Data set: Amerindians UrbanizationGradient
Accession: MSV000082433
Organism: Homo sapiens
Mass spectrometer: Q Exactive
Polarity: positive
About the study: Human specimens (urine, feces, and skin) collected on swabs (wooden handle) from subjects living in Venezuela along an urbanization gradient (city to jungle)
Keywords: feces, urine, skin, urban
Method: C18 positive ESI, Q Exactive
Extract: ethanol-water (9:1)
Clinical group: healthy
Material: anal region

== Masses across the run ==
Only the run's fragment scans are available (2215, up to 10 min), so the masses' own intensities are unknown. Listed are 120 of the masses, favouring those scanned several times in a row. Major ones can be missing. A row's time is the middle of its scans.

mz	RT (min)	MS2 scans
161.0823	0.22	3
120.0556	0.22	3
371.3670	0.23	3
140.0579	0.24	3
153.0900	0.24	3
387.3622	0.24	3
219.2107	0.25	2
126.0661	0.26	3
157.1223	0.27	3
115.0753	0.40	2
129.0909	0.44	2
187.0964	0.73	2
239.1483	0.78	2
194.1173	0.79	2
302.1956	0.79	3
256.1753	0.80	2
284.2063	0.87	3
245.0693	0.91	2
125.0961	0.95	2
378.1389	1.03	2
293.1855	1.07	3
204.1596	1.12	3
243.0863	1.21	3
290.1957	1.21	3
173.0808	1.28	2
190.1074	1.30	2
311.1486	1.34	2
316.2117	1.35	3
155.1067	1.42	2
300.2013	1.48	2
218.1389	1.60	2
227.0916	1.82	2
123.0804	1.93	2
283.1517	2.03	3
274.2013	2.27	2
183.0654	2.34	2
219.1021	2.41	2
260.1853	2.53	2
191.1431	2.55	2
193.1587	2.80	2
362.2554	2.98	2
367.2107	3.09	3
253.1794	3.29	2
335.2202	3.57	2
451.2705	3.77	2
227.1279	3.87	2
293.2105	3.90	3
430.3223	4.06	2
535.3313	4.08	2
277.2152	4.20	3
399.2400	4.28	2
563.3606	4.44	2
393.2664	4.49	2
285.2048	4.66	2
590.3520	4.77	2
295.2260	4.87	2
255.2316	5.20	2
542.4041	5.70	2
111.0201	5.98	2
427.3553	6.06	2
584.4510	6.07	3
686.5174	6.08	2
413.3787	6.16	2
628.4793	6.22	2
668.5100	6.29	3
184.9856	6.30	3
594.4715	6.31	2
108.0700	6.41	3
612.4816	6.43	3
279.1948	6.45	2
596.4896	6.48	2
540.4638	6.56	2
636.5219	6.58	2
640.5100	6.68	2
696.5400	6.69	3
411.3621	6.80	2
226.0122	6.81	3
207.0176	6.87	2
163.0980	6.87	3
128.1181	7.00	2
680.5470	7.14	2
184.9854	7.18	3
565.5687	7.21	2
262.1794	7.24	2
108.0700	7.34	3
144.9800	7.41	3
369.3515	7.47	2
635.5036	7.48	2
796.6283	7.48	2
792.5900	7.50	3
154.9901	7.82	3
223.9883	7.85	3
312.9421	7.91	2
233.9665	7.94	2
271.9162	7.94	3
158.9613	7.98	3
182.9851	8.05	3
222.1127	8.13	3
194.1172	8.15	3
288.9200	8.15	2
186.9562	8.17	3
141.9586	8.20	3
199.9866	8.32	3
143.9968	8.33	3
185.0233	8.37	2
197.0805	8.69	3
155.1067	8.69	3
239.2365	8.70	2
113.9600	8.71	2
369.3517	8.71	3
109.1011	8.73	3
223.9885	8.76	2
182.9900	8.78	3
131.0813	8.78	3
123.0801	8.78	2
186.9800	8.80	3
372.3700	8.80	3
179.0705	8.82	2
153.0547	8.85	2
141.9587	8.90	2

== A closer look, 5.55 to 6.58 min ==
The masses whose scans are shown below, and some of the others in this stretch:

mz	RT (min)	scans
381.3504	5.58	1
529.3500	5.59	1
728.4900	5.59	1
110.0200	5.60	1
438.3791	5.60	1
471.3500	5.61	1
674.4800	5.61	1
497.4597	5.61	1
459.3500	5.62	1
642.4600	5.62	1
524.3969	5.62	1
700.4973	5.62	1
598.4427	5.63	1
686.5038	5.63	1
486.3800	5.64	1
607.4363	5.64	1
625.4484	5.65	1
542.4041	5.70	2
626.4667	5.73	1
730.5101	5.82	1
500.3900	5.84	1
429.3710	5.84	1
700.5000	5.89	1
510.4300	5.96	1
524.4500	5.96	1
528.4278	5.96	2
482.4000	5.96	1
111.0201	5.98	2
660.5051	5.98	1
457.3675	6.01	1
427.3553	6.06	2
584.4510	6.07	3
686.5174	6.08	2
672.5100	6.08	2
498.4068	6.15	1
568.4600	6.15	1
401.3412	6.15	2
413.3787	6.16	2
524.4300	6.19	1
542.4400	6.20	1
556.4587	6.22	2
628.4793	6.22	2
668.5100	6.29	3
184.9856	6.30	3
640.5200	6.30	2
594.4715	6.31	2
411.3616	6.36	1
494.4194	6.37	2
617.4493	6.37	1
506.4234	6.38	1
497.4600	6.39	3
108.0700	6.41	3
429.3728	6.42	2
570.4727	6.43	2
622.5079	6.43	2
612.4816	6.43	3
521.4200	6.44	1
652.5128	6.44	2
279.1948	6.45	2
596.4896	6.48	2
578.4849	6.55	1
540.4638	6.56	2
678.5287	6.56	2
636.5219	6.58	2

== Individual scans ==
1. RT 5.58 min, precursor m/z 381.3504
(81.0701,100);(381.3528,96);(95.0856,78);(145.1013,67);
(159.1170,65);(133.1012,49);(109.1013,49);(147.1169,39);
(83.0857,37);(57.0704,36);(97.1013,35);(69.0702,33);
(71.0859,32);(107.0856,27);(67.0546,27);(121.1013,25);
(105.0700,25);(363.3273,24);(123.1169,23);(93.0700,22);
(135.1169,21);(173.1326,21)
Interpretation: Likely formula C28H48O2 ([M+H-2H2O]+, ion C28H45+). (p = 0.83). Likely class: Steroids and steroid derivatives.
Assigned peaks:
  57.0704 = C4H9+
  67.0546 = C5H7+
  69.0702 = C5H9+
  71.0859 = C5H11+
  81.0701 = C6H9+
  83.0857 = C6H11+
  93.0700 = C7H9+
  95.0856 = C7H11+
  97.1013 = C7H13+
  105.0700 = C8H9+
  107.0856 = C8H11+
  109.1013 = C8H13+
  123.1169 = C9H15+
  135.1169 = C10H15+
  145.1013 = C11H13+
  147.1169 = C11H15+
  159.1170 = C12H15+
  173.1326 = C13H17+
  381.3528 = C28H45+ (precursor)

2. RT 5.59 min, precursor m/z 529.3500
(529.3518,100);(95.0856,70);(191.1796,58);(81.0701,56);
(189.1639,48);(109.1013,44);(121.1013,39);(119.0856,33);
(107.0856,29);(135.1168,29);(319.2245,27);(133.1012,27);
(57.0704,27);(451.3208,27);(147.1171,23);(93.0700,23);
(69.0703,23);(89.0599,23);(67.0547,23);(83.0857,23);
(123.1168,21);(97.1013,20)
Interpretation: Likely formula C30H50O6 ([M+Na]+, ion C30H50NaO6+). (p = 0.76).
Assigned peaks:
  57.0704 = C4H9+
  67.0547 = C5H7+
  69.0703 = C5H9+
  81.0701 = C6H9+
  83.0857 = C6H11+
  93.0700 = C7H9+
  95.0856 = C7H11+
  97.1013 = C7H13+
  107.0856 = C8H11+
  109.1013 = C8H13+
  119.0856 = C9H11+
  123.1168 = C9H15+
  135.1168 = C10H15+
  147.1171 = C11H15+
  189.1639 = C14H21+
  191.1796 = C14H23+
  319.2245 = C18H32NaO3+
  529.3518 = C30H50NaO6+ (precursor)

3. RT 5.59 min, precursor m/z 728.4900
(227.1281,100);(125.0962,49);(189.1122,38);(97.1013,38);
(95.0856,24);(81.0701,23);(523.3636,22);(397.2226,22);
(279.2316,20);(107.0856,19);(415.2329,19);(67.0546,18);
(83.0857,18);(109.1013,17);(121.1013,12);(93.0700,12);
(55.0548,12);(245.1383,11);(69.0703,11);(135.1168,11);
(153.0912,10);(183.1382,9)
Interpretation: Tentative composition C39H70NO11+.
Assigned peaks:
  55.0548 = C4H7+
  67.0546 = C5H7+
  69.0703 = C5H9+
  81.0701 = C6H9+
  83.0857 = C6H11+
  93.0700 = C7H9+
  95.0856 = C7H11+
  97.1013 = C7H13+
  107.0856 = C8H11+
  109.1013 = C8H13+
  135.1168 = C10H15+
  153.0912 = C9H13O2+
  183.1382 = C11H19O2+
  189.1122 = C9H17O4+
  227.1281 = C12H19O4+
  245.1383 = C12H21O5+
  279.2316 = C18H31O2+
  397.2226 = C21H33O7+
  415.2329 = C21H35O8+
  523.3636 = C30H51O7+

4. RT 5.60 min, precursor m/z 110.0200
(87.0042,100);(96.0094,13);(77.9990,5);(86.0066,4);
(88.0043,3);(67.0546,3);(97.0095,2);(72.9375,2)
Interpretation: Likely inorganic or metal-containing ion. This scan alone may not settle the call. (p = 0.90)

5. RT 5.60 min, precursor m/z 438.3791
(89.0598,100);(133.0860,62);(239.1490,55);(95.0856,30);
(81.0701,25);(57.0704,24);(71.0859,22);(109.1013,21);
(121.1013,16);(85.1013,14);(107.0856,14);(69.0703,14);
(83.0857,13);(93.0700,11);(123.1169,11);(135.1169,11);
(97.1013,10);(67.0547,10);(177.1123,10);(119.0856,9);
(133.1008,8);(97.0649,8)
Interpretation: Likely formula C23H48O6 ([M+NH4]+, ion C23H52NO6+). This scan alone may not settle the call. (p = 0.72).
Candidates for C23H48O6 [M+NH4]+, with the chance of each:
  0.20 2-[2-[2-[2-(2-tridecoxyethoxy)ethoxy]ethoxy]ethoxy]ethanol, CCCCCCCCCCCCCOCCOCCOCCOCCOCCO
  0.80 not listed
Assigned peaks:
  57.0704 = C4H9+
  67.0547 = C5H7+
  69.0703 = C5H9+
  71.0859 = C5H11+
  81.0701 = C6H9+
  83.0857 = C6H11+
  85.1013 = C6H13+
  93.0700 = C7H9+
  95.0856 = C7H11+
  97.0649 = C6H9O+
  97.1013 = C7H13+
  107.0856 = C8H11+
  109.1013 = C8H13+
  119.0856 = C9H11+
  123.1169 = C9H15+
  135.1169 = C10H15+
  239.1490 = C10H23O6+

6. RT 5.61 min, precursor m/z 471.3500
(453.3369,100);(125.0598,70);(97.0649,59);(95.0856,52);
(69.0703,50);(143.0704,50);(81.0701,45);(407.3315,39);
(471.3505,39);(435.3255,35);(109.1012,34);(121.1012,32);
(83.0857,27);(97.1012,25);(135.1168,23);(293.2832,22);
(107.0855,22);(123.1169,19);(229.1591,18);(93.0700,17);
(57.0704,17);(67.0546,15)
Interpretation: By mass alone: 135.1168 C10H15+, 123.1169 C9H15+, 109.1012 C8H13+, 107.0855 C8H11+, 97.1012 C7H13+, 97.0649 C6H9O+, 95.0856 C7H11+, 93.0700 C7H9+, 83.0857 C6H11+, 81.0701 C6H9+, 69.0703 C5H9+, 67.0546 C5H7+, 57.0704 C4H9+.

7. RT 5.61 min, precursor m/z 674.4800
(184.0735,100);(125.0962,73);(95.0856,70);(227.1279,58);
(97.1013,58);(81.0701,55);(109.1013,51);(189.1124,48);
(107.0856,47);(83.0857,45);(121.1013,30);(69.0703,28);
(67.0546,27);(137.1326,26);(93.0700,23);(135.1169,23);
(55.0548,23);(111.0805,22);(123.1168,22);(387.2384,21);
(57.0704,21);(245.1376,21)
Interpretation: By mass alone: 137.1326 C10H17+, 135.1169 C10H15+, 123.1168 C9H15+, 109.1013 C8H13+, 107.0856 C8H11+, 97.1013 C7H13+, 95.0856 C7H11+, 93.0700 C7H9+, 83.0857 C6H11+, 81.0701 C6H9+, 69.0703 C5H9+, 67.0546 C5H7+, 57.0704 C4H9+, 55.0548 C4H7+.

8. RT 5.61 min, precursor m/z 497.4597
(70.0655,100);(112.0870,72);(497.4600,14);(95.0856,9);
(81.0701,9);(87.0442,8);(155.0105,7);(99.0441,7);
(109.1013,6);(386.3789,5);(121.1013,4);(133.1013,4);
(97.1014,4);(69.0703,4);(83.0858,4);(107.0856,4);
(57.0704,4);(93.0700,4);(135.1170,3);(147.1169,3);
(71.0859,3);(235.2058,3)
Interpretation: By mass alone: 109.1013 C8H13+, 95.0856 C7H11+, 87.0442 C4H7O2+, 81.0701 C6H9+, 70.0655 C4H8N+.

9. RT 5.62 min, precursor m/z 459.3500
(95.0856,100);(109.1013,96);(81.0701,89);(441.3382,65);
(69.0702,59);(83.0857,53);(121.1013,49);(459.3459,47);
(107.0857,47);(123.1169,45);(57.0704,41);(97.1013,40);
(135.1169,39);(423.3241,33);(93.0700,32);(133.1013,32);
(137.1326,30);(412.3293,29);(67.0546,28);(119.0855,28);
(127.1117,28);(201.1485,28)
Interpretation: Tentative composition C25H48NO6+. What was isolated is the M+1 isotope of that ion. (p = 0.53)

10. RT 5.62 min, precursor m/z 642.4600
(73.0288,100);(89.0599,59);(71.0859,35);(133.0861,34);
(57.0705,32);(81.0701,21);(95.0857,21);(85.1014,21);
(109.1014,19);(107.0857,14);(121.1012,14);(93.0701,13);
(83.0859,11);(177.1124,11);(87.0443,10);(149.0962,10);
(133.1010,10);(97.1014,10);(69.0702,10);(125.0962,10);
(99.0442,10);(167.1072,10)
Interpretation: By mass alone: 149.0962 C10H13O+, 109.1014 C8H13+, 107.0857 C8H11+, 99.0442 C5H7O2+, 97.1014 C7H13+, 95.0857 C7H11+, 93.0701 C7H9+, 89.0599 C4H9O2+, 87.0443 C4H7O2+, 85.1014 C6H13+, 83.0859 C6H11+, 81.0701 C6H9+, 73.0288 C3H5O2+, 71.0859 C5H11+, 69.0702 C5H9+, 57.0705 C4H9+. Ranked ion formulas (unconfirmed): C35H64NO9+, score 0.20.

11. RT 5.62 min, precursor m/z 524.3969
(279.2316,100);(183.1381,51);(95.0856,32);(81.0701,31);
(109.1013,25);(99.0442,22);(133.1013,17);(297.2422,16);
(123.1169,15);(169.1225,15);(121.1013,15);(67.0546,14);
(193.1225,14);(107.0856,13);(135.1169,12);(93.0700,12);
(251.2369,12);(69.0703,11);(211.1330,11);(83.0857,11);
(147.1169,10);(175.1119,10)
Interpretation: Tentative composition C30H54NO6+. This ion alone may not settle the call. (p = 0.55).
Assigned peaks:
  67.0546 = C5H7+
  69.0703 = C5H9+
  81.0701 = C6H9+
  83.0857 = C6H11+
  93.0700 = C7H9+
  95.0856 = C7H11+
  99.0442 = C5H7O2+
  107.0856 = C8H11+
  109.1013 = C8H13+
  123.1169 = C9H15+
  135.1169 = C10H15+
  147.1169 = C11H15+
  169.1225 = C10H17O2+
  175.1119 = C12H15O+
  183.1381 = C11H19O2+
  193.1225 = C12H17O2+
  211.1330 = C12H19O3+
  251.2369 = C17H31O+
  279.2316 = C18H31O2+
  297.2422 = C18H33O3+

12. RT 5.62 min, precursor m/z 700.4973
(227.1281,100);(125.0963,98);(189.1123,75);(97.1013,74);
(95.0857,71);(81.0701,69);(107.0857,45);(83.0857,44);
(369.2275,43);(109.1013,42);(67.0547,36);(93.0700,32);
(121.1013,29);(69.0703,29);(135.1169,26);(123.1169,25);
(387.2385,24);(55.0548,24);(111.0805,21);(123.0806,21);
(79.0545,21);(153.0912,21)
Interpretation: Tentative composition C38H70NO10+.
Assigned peaks:
  55.0548 = C4H7+
  67.0547 = C5H7+
  69.0703 = C5H9+
  79.0545 = C6H7+
  81.0701 = C6H9+
  83.0857 = C6H11+
  93.0700 = C7H9+
  95.0857 = C7H11+
  97.1013 = C7H13+
  107.0857 = C8H11+
  109.1013 = C8H13+
  111.0805 = C7H11O+
  123.1169 = C9H15+
  135.1169 = C10H15+
  153.0912 = C9H13O2+
  189.1123 = C9H17O4+
  227.1281 = C12H19O4+
  369.2275 = C20H33O6+
  387.2385 = C20H35O7+

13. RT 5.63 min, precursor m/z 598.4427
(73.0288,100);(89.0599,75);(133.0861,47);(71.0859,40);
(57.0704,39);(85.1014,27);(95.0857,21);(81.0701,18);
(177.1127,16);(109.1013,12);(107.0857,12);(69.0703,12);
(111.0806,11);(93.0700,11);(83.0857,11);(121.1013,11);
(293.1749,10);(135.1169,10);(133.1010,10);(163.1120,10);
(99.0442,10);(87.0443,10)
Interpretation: By mass alone: 163.1120 C11H15O+, 135.1169 C10H15+, 111.0806 C7H11O+, 109.1013 C8H13+, 107.0857 C8H11+, 99.0442 C5H7O2+, 95.0857 C7H11+, 93.0700 C7H9+, 89.0599 C4H9O2+, 87.0443 C4H7O2+, 85.1014 C6H13+, 83.0857 C6H11+, 81.0701 C6H9+, 73.0288 C3H5O2+, 71.0859 C5H11+, 69.0703 C5H9+, 57.0704 C4H9+. Ranked ion formulas (unconfirmed): C30H65NO8P+, score 0.09.

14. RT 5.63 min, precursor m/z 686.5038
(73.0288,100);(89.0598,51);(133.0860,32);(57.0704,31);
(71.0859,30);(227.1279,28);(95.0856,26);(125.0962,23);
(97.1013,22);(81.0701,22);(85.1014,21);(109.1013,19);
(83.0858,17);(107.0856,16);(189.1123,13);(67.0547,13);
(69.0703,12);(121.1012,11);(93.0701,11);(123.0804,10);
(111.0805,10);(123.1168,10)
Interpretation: Likely formula C34H68O12 ([M+NH4]+, ion C34H72NO12+). (p = 0.92). Likely class: Carboxylic acids and derivatives. This scan alone may not settle the call.
Candidates for C34H68O12 [M+NH4]+, with the chance of each:
  0.15 CCCCCCCCCCCCCOCCOCCOCCOCCOCCOCCOCCOCCOCCOCCC(=O)O
  0.11 CCCCCCCCCCCCCOCCOCCOCCOCCOCCOCCOCCOCCOCCOCCOC=O (in silico)
  0.74 not listed
Assigned peaks:
  57.0704 = C4H9+
  67.0547 = C5H7+
  69.0703 = C5H9+
  71.0859 = C5H11+
  73.0288 = C3H5O2+
  81.0701 = C6H9+
  83.0858 = C6H11+
  85.1014 = C6H13+
  89.0598 = C4H9O2+
  93.0701 = C7H9+
  95.0856 = C7H11+
  97.1013 = C7H13+
  107.0856 = C8H11+
  109.1013 = C8H13+
  111.0805 = C7H11O+
  123.1168 = C9H15+
  189.1123 = C9H17O4+
  227.1279 = C12H19O4+

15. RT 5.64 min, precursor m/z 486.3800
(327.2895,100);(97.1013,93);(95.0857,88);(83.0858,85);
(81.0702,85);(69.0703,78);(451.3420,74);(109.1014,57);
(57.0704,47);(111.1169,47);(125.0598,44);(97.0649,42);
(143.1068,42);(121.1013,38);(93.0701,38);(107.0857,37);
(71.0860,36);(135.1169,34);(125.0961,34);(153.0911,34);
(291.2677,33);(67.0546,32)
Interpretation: Tentative composition C27H52NO6+. (p = 0.59).
Assigned peaks:
  57.0704 = C4H9+
  67.0546 = C5H7+
  69.0703 = C5H9+
  71.0860 = C5H11+
  81.0702 = C6H9+
  83.0858 = C6H11+
  93.0701 = C7H9+
  95.0857 = C7H11+
  97.0649 = C6H9O+
  97.1013 = C7H13+
  107.0857 = C8H11+
  109.1014 = C8H13+
  111.1169 = C8H15+
  125.0598 = C7H9O2+
  135.1169 = C10H15+
  143.1068 = C8H15O2+
  153.0911 = C9H13O2+
  291.2677 = C20H35O+
  327.2895 = C20H39O3+
  451.3420 = C27H47O5+

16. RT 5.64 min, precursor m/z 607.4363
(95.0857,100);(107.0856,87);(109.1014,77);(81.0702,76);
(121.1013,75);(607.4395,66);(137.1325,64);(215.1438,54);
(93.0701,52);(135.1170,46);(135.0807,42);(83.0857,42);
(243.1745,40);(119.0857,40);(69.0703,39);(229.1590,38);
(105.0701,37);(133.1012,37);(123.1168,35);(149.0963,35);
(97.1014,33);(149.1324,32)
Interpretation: Ranked ion formulas (unconfirmed): C39H59O5+, score 0.66. The first would be C39H58O5 as [M+H]+. If C39H59O5+: peaks explained: 243.1745 C17H23O+, 229.1590 C16H21O+, 215.1438 C15H19O+, 149.1324 C11H17+, 149.0963 C10H13O+, 137.1325 C10H17+, 135.1170 C10H15+, 135.0807 C9H11O+, 123.1168 C9H15+, 119.0857 C9H11+, 109.1014 C8H13+, 107.0856 C8H11+, 105.0701 C8H9+, 97.1014 C7H13+, 95.0857 C7H11+, 93.0701 C7H9+, 83.0857 C6H11+, 81.0702 C6H9+, 69.0703 C5H9+.

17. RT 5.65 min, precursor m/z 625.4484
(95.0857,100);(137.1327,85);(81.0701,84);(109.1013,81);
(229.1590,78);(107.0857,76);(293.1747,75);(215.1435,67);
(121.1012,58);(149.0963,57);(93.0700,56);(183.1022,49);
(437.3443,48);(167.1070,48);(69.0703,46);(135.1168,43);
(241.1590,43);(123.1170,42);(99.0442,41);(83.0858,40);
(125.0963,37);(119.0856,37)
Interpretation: By mass alone: 149.0963 C10H13O+, 137.1327 C10H17+, 135.1168 C10H15+, 123.1170 C9H15+, 119.0856 C9H11+, 109.1013 C8H13+, 107.0857 C8H11+, 99.0442 C5H7O2+, 95.0857 C7H11+, 93.0700 C7H9+, 83.0858 C6H11+, 81.0701 C6H9+, 69.0703 C5H9+. Ranked ion formulas (unconfirmed): C39H61O6+, score 0.15.

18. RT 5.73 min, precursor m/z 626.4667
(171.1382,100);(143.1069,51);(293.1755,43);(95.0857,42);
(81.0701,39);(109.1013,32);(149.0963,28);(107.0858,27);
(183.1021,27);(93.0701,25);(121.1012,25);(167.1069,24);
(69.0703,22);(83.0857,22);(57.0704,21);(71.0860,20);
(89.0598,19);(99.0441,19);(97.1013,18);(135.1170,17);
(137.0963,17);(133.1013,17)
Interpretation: By mass alone: 171.1382 C10H19O2+, 149.0963 C10H13O+, 143.1069 C8H15O2+, 137.0963 C9H13O+, 135.1170 C10H15+, 109.1013 C8H13+, 107.0858 C8H11+, 97.1013 C7H13+, 95.0857 C7H11+, 93.0701 C7H9+, 89.0598 C4H9O2+, 83.0857 C6H11+, 81.0701 C6H9+, 71.0860 C5H11+, 69.0703 C5H9+, 57.0704 C4H9+.

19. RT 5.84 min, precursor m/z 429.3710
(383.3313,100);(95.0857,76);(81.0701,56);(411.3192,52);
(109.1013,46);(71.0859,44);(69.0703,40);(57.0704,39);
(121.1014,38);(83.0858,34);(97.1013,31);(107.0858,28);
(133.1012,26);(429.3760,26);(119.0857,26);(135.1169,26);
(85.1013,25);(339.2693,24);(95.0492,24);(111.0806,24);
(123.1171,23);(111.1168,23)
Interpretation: Likely formula C29H48O2 ([M+H]+, ion C29H49O2+). This scan alone may not settle the call. (p = 0.79).
Candidates for C29H48O2 [M+H]+, with the chance of each:
  0.33 CCC(CCC(C)C1CCC2C3C(=O)C=C4CC(O)CCC4(C)C3CCC12C)C(C)C
  0.06 Stigmastane-3,6-dione, CCC(CCC(C)C1CCC2C3CC(=O)C4CC(=O)CCC4(C)C3CCC12C)C(C)C
  0.03 CCC(CCC(C)C1CCC2C3C(C=O)=C4CC(O)CCC4(C)C3CCC12C)C(C)C
  0.58 not listed
Assigned peaks:
  57.0704 = C4H9+
  69.0703 = C5H9+
  71.0859 = C5H11+
  81.0701 = C6H9+
  83.0858 = C6H11+
  85.1013 = C6H13+
  95.0492 = C6H7O+
  95.0857 = C7H11+
  97.1013 = C7H13+
  107.0858 = C8H11+
  109.1013 = C8H13+
  111.0806 = C7H11O+
  111.1168 = C8H15+
  119.0857 = C9H11+
  123.1171 = C9H15+
  135.1169 = C10H15+
  383.3313 = C27H43O+
  429.3760 = C29H49O2+ (precursor)

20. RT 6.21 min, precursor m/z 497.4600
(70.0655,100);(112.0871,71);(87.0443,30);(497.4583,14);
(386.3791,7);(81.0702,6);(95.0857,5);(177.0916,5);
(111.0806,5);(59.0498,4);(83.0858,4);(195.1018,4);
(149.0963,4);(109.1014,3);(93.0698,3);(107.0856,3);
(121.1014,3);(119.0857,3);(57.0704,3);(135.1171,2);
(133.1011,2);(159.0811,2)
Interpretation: By mass alone: 95.0857 C7H11+, 87.0443 C4H7O2+, 81.0702 C6H9+, 70.0655 C4H8N+.

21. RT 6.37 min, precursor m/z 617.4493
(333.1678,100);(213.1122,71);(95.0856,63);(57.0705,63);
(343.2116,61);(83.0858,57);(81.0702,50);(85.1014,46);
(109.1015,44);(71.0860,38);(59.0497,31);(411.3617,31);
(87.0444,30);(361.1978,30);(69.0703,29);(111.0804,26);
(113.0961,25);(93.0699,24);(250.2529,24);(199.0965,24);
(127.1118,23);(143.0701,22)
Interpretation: By mass alone: 109.1015 C8H13+, 95.0856 C7H11+, 93.0699 C7H9+, 87.0444 C4H7O2+, 85.1014 C6H13+, 83.0858 C6H11+, 81.0702 C6H9+, 71.0860 C5H11+, 69.0703 C5H9+, 59.0497 C3H7O+, 57.0705 C4H9+.

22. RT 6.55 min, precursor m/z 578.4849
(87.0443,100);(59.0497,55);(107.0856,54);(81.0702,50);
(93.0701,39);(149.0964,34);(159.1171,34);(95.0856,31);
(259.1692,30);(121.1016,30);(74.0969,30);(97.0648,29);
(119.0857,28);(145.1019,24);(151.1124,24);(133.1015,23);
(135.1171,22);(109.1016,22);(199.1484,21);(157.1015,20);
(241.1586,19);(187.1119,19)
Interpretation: By mass alone: 159.1171 C12H15+, 157.1015 C12H13+, 151.1124 C10H15O+, 149.0964 C10H13O+, 145.1019 C11H13+, 135.1171 C10H15+, 119.0857 C9H11+, 109.1016 C8H13+, 107.0856 C8H11+, 95.0856 C7H11+, 93.0701 C7H9+, 87.0443 C4H7O2+, 81.0702 C6H9+, 74.0969 C4H12N+, 59.0497 C3H7O+.

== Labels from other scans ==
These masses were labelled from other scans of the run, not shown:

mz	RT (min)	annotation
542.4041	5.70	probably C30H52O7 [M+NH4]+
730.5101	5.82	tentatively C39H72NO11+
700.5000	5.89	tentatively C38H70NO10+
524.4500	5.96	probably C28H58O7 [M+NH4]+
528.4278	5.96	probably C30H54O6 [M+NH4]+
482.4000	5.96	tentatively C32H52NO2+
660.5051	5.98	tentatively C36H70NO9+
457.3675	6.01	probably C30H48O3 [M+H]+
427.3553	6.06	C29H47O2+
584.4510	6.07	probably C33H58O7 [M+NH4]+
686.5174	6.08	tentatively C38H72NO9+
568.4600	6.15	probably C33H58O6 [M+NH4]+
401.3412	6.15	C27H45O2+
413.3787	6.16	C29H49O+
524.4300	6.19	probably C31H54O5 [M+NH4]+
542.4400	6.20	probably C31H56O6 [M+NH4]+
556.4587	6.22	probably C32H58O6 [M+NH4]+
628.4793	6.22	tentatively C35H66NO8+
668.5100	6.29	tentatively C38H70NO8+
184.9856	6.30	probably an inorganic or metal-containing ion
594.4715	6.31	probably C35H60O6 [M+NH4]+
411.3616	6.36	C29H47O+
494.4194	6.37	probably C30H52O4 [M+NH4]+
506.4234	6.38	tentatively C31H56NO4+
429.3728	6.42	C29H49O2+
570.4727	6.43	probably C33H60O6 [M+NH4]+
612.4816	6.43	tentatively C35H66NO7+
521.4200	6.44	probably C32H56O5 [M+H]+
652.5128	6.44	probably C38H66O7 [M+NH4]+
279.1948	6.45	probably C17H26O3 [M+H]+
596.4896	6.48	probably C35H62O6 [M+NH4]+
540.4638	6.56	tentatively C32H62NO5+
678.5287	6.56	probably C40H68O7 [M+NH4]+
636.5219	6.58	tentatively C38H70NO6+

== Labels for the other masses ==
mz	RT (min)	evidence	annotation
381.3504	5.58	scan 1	probably C28H48O2 [M+H-2H2O]+
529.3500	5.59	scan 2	probably C30H50O6 [M+Na]+
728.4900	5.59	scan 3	tentatively C39H70NO11+
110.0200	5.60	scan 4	probably an inorganic or metal-containing ion
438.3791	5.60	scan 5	probably C23H48O6 [M+NH4]+
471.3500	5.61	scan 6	not assigned
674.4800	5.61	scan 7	not assigned
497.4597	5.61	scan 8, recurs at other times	not assigned (perhaps background, or a peak's tail)
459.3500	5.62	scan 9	perhaps an isotope peak of C25H48NO6+
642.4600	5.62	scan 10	not assigned
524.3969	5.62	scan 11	tentatively C30H54NO6+
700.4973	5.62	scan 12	tentatively C38H70NO10+
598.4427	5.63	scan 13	not assigned
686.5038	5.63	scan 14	probably C34H68O12 [M+NH4]+
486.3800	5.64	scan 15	tentatively C27H52NO6+
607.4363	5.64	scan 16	not assigned
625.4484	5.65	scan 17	not assigned
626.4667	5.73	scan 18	not assigned
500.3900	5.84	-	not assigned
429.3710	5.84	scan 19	probably C29H48O2 [M+H]+
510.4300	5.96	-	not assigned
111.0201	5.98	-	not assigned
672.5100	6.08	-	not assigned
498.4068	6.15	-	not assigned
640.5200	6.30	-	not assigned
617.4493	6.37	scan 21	not assigned
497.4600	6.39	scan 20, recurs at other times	not assigned (perhaps background, or a peak's tail)
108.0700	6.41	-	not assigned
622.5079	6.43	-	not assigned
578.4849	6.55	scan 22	not assigned